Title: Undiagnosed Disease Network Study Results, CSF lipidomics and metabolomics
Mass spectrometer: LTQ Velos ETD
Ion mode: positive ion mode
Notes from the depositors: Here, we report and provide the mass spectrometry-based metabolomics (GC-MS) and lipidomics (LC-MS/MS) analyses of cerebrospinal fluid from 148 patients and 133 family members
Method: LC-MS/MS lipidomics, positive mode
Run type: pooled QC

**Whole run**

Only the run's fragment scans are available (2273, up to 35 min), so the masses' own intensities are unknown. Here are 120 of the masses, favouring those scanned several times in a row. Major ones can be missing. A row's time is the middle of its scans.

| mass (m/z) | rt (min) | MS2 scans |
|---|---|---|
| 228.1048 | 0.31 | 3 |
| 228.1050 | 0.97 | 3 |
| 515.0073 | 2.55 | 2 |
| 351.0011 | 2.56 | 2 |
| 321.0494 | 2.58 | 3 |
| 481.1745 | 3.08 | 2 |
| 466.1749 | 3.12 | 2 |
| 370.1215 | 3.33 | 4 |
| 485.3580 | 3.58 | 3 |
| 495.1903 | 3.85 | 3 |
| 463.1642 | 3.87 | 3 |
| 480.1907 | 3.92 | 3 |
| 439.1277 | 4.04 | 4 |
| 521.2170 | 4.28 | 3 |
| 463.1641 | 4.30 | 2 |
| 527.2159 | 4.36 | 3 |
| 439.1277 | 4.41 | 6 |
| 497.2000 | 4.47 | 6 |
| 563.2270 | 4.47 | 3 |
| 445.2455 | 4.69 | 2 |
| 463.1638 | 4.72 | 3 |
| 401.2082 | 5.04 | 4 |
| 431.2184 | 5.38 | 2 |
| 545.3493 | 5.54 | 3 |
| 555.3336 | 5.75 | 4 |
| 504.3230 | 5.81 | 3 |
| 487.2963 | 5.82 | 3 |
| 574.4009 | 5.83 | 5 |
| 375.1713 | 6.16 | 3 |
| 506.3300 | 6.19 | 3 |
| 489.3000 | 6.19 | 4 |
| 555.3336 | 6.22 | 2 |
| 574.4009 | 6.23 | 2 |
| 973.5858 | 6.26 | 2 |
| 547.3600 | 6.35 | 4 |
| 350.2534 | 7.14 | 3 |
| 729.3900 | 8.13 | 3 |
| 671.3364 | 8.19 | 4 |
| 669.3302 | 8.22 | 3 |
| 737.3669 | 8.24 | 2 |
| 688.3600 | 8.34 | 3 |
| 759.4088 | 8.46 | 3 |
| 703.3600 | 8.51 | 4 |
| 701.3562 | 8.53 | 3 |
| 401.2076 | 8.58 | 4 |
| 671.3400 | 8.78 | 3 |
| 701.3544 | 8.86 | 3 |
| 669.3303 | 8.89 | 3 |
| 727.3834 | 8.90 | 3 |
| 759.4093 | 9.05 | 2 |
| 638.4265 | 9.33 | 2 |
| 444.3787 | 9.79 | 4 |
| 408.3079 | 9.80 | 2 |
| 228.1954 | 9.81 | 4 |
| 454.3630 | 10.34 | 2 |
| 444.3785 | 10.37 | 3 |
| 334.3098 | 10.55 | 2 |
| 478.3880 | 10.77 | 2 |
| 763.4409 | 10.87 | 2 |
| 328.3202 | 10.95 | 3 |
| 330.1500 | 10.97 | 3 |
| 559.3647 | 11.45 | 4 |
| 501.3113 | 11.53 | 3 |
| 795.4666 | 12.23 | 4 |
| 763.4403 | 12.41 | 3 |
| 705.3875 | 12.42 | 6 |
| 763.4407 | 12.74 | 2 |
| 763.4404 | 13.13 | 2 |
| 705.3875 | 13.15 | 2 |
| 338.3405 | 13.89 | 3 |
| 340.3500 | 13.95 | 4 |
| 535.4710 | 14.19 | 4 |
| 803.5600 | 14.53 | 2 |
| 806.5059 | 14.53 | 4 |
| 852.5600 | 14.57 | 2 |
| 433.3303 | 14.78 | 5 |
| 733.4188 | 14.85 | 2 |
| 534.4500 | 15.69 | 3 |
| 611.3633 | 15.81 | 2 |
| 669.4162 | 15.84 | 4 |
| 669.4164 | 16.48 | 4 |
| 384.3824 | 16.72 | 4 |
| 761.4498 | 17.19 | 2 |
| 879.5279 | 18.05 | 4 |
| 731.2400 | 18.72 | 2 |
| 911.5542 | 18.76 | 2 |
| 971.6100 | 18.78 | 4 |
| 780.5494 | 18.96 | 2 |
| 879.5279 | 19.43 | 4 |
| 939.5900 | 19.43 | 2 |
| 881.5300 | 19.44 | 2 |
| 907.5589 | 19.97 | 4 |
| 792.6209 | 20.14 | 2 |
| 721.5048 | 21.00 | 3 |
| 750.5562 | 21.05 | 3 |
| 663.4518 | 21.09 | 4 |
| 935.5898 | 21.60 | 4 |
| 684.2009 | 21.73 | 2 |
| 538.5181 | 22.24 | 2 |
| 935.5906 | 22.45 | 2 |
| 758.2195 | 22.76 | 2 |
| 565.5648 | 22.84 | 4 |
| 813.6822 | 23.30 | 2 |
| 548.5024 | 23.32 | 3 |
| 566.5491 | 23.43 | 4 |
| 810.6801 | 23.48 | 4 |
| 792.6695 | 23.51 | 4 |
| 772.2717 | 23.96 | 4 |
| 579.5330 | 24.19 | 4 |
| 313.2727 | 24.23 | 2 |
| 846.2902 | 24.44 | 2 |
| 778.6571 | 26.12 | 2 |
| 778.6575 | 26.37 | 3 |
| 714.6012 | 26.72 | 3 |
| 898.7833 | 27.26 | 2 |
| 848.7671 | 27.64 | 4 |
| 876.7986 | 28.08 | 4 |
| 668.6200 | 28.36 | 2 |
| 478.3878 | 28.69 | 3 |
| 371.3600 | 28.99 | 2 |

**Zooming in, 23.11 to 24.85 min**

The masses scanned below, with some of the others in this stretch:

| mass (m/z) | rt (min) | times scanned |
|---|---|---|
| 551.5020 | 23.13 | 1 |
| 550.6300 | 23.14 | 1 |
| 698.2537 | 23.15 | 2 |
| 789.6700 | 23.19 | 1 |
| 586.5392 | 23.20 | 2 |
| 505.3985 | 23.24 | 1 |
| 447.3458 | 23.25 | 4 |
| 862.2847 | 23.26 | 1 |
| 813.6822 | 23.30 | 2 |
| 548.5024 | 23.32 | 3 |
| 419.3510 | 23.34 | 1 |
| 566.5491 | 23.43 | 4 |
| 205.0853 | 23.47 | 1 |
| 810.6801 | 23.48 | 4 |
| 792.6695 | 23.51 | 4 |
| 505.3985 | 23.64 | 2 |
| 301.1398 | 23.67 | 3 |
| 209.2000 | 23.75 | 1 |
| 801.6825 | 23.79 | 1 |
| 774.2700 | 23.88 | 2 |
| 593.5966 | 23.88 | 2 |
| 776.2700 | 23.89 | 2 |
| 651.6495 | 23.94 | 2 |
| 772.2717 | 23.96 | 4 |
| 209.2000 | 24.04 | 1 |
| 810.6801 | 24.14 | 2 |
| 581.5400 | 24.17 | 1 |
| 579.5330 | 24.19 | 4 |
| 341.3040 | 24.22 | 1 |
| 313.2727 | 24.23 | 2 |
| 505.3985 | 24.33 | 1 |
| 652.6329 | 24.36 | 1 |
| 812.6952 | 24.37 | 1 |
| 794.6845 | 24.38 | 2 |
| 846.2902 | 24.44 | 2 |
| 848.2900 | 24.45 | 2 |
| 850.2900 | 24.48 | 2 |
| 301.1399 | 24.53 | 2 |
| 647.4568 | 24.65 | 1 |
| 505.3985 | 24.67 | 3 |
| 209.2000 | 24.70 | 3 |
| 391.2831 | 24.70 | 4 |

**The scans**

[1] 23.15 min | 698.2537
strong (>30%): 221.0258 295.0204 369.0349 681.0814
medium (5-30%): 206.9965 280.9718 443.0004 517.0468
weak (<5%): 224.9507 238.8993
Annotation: Likely siloxane background ion. A better scan would help confirm this.

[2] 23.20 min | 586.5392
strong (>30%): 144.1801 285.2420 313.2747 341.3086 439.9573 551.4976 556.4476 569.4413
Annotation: The ion is C35H72NO5+.

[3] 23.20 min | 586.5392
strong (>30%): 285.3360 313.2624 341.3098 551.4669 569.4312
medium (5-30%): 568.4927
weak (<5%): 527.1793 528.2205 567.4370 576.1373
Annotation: Best ion formula, uncertain: C35H72NO5+. Much of the strong signal is not assigned to this ion.

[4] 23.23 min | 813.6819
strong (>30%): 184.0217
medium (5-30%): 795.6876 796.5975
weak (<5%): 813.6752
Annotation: Best ion formula, uncertain: C47H94N2O6P+. A better scan would help confirm this. Much of the strong signal is not assigned to this ion.

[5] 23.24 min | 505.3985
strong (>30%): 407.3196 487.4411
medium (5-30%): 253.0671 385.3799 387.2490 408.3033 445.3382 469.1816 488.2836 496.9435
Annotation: Best ion formula, uncertain: C30H53N2O4+.

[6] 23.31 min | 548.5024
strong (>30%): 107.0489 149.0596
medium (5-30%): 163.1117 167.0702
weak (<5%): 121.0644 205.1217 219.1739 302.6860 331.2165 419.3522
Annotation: Likely Irganox 1076, CCCCCCCCCCCCCCCCCCOC(=O)CCc1cc(C(C)(C)C)c(O)c(C(C)(C)C)c1 or a close isomer (C35H62O3, [M+NH4]+). Class: Fatty Acyls.
Fragment ions: 107.0489 C7H7O+; 149.0596 C9H9O2+; 163.1117 C11H15O+; 167.0702 C9H11O3+; 219.1739 C15H23O+

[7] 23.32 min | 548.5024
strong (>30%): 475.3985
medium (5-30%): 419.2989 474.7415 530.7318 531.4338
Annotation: The ion is C35H66NO3+. A better scan would help confirm this.

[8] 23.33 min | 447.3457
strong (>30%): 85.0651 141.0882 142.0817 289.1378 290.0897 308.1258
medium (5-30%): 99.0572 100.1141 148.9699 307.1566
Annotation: Best ion formula, uncertain: C28H47O4+. Much of the strong signal is not assigned to this ion.

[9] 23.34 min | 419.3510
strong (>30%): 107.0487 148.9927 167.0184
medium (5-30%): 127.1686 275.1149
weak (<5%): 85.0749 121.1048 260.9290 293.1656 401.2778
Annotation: Best ion formula, uncertain: C27H47O3+. A better scan would help confirm this. Much of the strong signal is not assigned to this ion.

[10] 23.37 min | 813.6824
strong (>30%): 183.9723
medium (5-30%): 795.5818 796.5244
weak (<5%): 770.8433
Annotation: Best ion formula, uncertain: C47H94N2O6P+. A better scan would help confirm this. Much of the strong signal is not assigned to this ion.

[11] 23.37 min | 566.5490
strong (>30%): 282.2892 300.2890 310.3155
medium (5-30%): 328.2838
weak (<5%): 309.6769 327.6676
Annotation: Best ion formula, uncertain: C36H72NO3+.

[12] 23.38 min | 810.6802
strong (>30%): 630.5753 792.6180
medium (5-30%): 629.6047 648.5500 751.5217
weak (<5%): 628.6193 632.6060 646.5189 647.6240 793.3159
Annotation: The ion is C48H92NO8+. A better scan would help confirm this. Much of the strong signal is not assigned to this ion.

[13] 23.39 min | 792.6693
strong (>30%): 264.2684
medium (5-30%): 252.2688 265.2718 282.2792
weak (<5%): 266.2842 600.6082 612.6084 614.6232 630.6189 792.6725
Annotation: Probably HexCer 42:2;O2, C48H91NO8, as [M+H-H2O]+.
Fragment ions: 252.2688 C17H34N+; 264.2684 C18H34N+; 282.2792 C18H36NO+; 614.6232 C42H80NO+; 792.6725 C48H90NO7+ (precursor)

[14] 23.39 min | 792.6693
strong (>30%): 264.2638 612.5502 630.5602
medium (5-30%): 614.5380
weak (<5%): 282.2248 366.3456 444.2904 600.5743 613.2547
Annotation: Best ion formula, uncertain: C48H90NO7+. A better scan would help confirm this.

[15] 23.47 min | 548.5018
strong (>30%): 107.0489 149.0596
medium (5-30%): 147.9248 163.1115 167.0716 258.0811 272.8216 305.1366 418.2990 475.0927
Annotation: Likely Irganox 1076, CCCCCCCCCCCCCCCCCCOC(=O)CCc1cc(C(C)(C)C)c(O)c(C(C)(C)C)c1 or a close isomer (C35H62O3, [M+NH4]+). A better scan would help confirm this.
Chance of each structure for C35H62O3 [M+NH4]+: 25% Irganox 1076, CCCCCCCCCCCCCCCCCCOC(=O)CCc1cc(C(C)(C)C)c(O)c(C(C)(C)C)c1; 75% something else
Fragment ions: 107.0489 C7H7O+; 149.0596 C9H9O2+; 163.1115 C11H15O+

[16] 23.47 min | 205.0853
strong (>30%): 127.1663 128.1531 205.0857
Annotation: Best ion formula, uncertain: C12H13O3+. A better scan would help confirm this.

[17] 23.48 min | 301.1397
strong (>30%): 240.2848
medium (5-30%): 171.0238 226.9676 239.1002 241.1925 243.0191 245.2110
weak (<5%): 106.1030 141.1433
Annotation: Best ion formula, uncertain: C16H22NaO4+. A better scan would help confirm this.

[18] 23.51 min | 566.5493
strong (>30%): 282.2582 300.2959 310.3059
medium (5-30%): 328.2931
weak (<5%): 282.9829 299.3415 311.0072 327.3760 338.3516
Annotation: The ion is C36H72NO3+. A better scan would help confirm this. Much of the strong signal is not assigned to this ion.

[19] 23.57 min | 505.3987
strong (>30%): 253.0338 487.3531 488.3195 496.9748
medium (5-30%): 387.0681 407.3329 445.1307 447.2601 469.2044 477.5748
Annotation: Best ion formula, uncertain: C30H53N2O4+. A better scan would help confirm this. Much of the strong signal is not assigned to this ion.

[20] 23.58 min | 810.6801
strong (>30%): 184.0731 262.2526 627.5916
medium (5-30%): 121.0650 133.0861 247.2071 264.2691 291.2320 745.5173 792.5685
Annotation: By mass alone: 133.0861 C6H13O3+, 121.0650 C8H9O+. No formula scored well. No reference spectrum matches.

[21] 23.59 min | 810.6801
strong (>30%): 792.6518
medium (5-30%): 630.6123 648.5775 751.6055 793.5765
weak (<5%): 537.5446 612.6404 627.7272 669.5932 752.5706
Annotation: Best ion formula, uncertain: C48H92NO8+.

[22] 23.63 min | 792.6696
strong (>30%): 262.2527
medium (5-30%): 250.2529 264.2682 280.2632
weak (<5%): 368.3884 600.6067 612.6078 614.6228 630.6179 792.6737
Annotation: Tentatively the lipid HexCer 42:2;O2 (C48H91NO8, [M+H-H2O]+).
Fragment ions: 250.2529 C17H32N+; 262.2527 C18H32N+; 264.2682 C18H34N+; 280.2632 C18H34NO+; 614.6228 C42H80NO+; 792.6737 C48H90NO7+ (precursor)

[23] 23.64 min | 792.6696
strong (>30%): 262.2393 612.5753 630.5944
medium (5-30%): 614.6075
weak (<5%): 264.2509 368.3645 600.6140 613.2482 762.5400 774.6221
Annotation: The ion is C48H90NO7+. A better scan would help confirm this.

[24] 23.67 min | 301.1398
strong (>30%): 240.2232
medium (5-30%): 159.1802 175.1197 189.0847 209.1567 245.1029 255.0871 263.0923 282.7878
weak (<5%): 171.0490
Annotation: Best ion formula, uncertain: C16H22NaO4+. A better scan would help confirm this.

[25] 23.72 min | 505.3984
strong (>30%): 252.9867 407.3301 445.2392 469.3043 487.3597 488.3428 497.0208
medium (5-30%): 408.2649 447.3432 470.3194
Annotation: Best ion formula, uncertain: C30H53N2O4+. A better scan would help confirm this.

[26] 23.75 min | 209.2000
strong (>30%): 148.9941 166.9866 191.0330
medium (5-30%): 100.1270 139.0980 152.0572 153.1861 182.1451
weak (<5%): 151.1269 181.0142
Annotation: Best ion formula, uncertain: C13H25N2+. A better scan would help confirm this. Much of the strong signal is not assigned to this ion.

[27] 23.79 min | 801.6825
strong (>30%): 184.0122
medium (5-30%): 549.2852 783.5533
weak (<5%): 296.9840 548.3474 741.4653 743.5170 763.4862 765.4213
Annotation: Best ion formula, uncertain: C46H94N2O6P+.

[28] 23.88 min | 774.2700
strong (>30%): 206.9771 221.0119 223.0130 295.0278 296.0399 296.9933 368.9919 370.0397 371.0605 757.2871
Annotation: Likely siloxane background ion. A better scan would help confirm this.

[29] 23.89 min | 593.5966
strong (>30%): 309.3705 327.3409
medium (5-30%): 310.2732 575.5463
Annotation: Ion C38H77N2O2+, likely [M+H]+ of C38H76N2O2; structure open. Much of the strong signal is not assigned to this ion.

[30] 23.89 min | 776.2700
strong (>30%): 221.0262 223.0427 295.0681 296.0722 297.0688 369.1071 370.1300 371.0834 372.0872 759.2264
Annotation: Likely siloxane background ion. A better scan would help confirm this.

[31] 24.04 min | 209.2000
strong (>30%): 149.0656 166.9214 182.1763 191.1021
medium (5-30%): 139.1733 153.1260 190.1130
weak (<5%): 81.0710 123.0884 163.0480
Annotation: Best ion formula, uncertain: C13H25N2+. A better scan would help confirm this. Much of the strong signal is not assigned to this ion.

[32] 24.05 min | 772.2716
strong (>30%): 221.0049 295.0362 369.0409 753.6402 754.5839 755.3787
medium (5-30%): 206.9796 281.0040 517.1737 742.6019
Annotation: Likely siloxane background ion. A better scan would help confirm this.

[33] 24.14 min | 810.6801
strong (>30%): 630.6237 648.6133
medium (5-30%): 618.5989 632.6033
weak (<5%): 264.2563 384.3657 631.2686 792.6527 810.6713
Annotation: Best ion formula, uncertain: C48H92NO8+. A better scan would help confirm this.

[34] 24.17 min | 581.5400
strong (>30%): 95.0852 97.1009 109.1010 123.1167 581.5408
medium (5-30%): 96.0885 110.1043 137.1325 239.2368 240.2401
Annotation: Best ion formula, uncertain: C37H71O4+.

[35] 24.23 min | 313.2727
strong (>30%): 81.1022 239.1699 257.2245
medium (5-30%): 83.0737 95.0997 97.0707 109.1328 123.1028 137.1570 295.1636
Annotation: Best ion formula, uncertain: C19H37O3+. A better scan would help confirm this. Much of the strong signal is not assigned to this ion.

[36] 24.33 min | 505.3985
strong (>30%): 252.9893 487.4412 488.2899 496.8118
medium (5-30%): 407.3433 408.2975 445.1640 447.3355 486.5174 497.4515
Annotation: Best ion formula, uncertain: C30H53N2O4+. A better scan would help confirm this. Much of the strong signal is not assigned to this ion.

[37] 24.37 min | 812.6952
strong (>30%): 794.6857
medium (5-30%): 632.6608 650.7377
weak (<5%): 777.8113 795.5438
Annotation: The ion is C48H94NO8+.
Fragment ions: 794.6857 C48H92NO7+

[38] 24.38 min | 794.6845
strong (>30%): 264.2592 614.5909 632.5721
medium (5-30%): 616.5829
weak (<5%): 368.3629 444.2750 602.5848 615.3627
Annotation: Best ion formula, uncertain: C48H92NO7+.

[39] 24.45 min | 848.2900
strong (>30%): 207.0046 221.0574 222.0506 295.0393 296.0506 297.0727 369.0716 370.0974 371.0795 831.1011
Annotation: Likely siloxane background ion. A better scan would help confirm this.

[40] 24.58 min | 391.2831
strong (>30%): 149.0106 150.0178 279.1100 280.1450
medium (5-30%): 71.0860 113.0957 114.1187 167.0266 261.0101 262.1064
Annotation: Ion C24H39O4+, likely [M+H]+ of C24H38O4; structure open. Much of the strong signal is not assigned to this ion.

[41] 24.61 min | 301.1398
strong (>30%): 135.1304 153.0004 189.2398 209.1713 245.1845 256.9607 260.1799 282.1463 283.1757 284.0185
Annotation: Best ion formula, uncertain: C16H22NaO4+. A better scan would help confirm this.

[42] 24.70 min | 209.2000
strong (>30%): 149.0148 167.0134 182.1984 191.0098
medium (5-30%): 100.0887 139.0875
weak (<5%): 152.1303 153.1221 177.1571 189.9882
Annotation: Best ion formula, uncertain: C13H25N2+. A better scan would help confirm this. Much of the strong signal is not assigned to this ion.

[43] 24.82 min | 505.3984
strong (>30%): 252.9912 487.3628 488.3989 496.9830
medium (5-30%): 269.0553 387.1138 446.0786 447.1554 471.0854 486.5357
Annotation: Best ion formula, uncertain: C30H53N2O4+. A better scan would help confirm this.

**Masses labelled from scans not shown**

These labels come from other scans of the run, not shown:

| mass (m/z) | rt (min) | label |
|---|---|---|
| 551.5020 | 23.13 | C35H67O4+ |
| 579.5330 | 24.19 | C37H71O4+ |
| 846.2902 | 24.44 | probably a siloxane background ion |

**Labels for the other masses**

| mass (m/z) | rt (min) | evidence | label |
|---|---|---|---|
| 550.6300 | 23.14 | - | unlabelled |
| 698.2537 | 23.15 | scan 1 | probably a siloxane background ion |
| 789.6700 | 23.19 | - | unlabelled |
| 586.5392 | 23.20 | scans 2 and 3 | probably C35H72NO5+ |
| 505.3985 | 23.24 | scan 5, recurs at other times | tentatively C30H53N2O4+ (perhaps background, or a peak's tail) |
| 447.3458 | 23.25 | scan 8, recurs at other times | tentatively C28H47O4+ (the spectrum may be mixed) (perhaps background, or a peak's tail) |
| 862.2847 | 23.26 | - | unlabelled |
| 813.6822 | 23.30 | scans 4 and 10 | tentatively C47H94N2O6P+ (the spectrum may be mixed) |
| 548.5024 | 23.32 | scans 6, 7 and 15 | likely Irganox 1076 or an isomer, C35H62O3 [M+NH4]+, usually a lab contaminant |
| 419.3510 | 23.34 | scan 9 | tentatively C27H47O3+ (the spectrum may be mixed) |
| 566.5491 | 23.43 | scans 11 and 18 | tentatively C36H72NO3+ |
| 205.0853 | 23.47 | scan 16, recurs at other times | tentatively C12H13O3+ (perhaps background, or a peak's tail) |
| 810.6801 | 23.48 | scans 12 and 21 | probably C48H92NO8+ (the spectrum may be mixed) |
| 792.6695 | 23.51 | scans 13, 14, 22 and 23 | likely HexCer 42:2;O2, C48H91NO8 [M+H-H2O]+ |
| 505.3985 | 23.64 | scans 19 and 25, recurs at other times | tentatively C30H53N2O4+ (the spectrum may be mixed) (perhaps background, or a peak's tail) |
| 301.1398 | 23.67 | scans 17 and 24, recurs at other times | tentatively C16H22NaO4+ (perhaps background, or a peak's tail) |
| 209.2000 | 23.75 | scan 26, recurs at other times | tentatively C13H25N2+ (the spectrum may be mixed) (perhaps background, or a peak's tail) |
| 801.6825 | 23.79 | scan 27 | tentatively C46H94N2O6P+ |
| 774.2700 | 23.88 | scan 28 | probably a siloxane background ion |
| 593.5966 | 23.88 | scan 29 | probably C38H76N2O2 [M+H]+ (the spectrum may be mixed) |
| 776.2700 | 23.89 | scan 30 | probably a siloxane background ion |
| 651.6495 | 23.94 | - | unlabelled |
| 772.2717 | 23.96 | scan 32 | probably a siloxane background ion |
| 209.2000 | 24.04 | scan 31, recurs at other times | tentatively C13H25N2+ (the spectrum may be mixed) (perhaps background, or a peak's tail) |
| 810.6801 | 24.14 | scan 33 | tentatively C48H92NO8+ |
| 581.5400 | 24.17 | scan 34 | perhaps an isotope peak of C37H71O4+ |
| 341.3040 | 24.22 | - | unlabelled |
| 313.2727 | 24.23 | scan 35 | tentatively C19H37O3+ (the spectrum may be mixed) |
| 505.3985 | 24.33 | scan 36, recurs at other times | tentatively C30H53N2O4+ (the spectrum may be mixed) (perhaps background, or a peak's tail) |
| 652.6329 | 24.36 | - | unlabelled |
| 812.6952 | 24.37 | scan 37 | C48H94NO8+ |
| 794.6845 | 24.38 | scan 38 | tentatively C48H92NO7+ |
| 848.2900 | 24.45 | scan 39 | probably a siloxane background ion |
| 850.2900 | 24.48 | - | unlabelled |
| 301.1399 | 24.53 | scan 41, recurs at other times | tentatively C16H22NaO4+ (perhaps background, or a peak's tail) |
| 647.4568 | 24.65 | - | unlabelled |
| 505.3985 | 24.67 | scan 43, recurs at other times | tentatively C30H53N2O4+ (perhaps background, or a peak's tail) |
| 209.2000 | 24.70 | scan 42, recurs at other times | tentatively C13H25N2+ (the spectrum may be mixed) (perhaps background, or a peak's tail) |
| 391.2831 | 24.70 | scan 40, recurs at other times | probably C24H38O4 [M+H]+ (the spectrum may be mixed) (perhaps background, or a peak's tail) |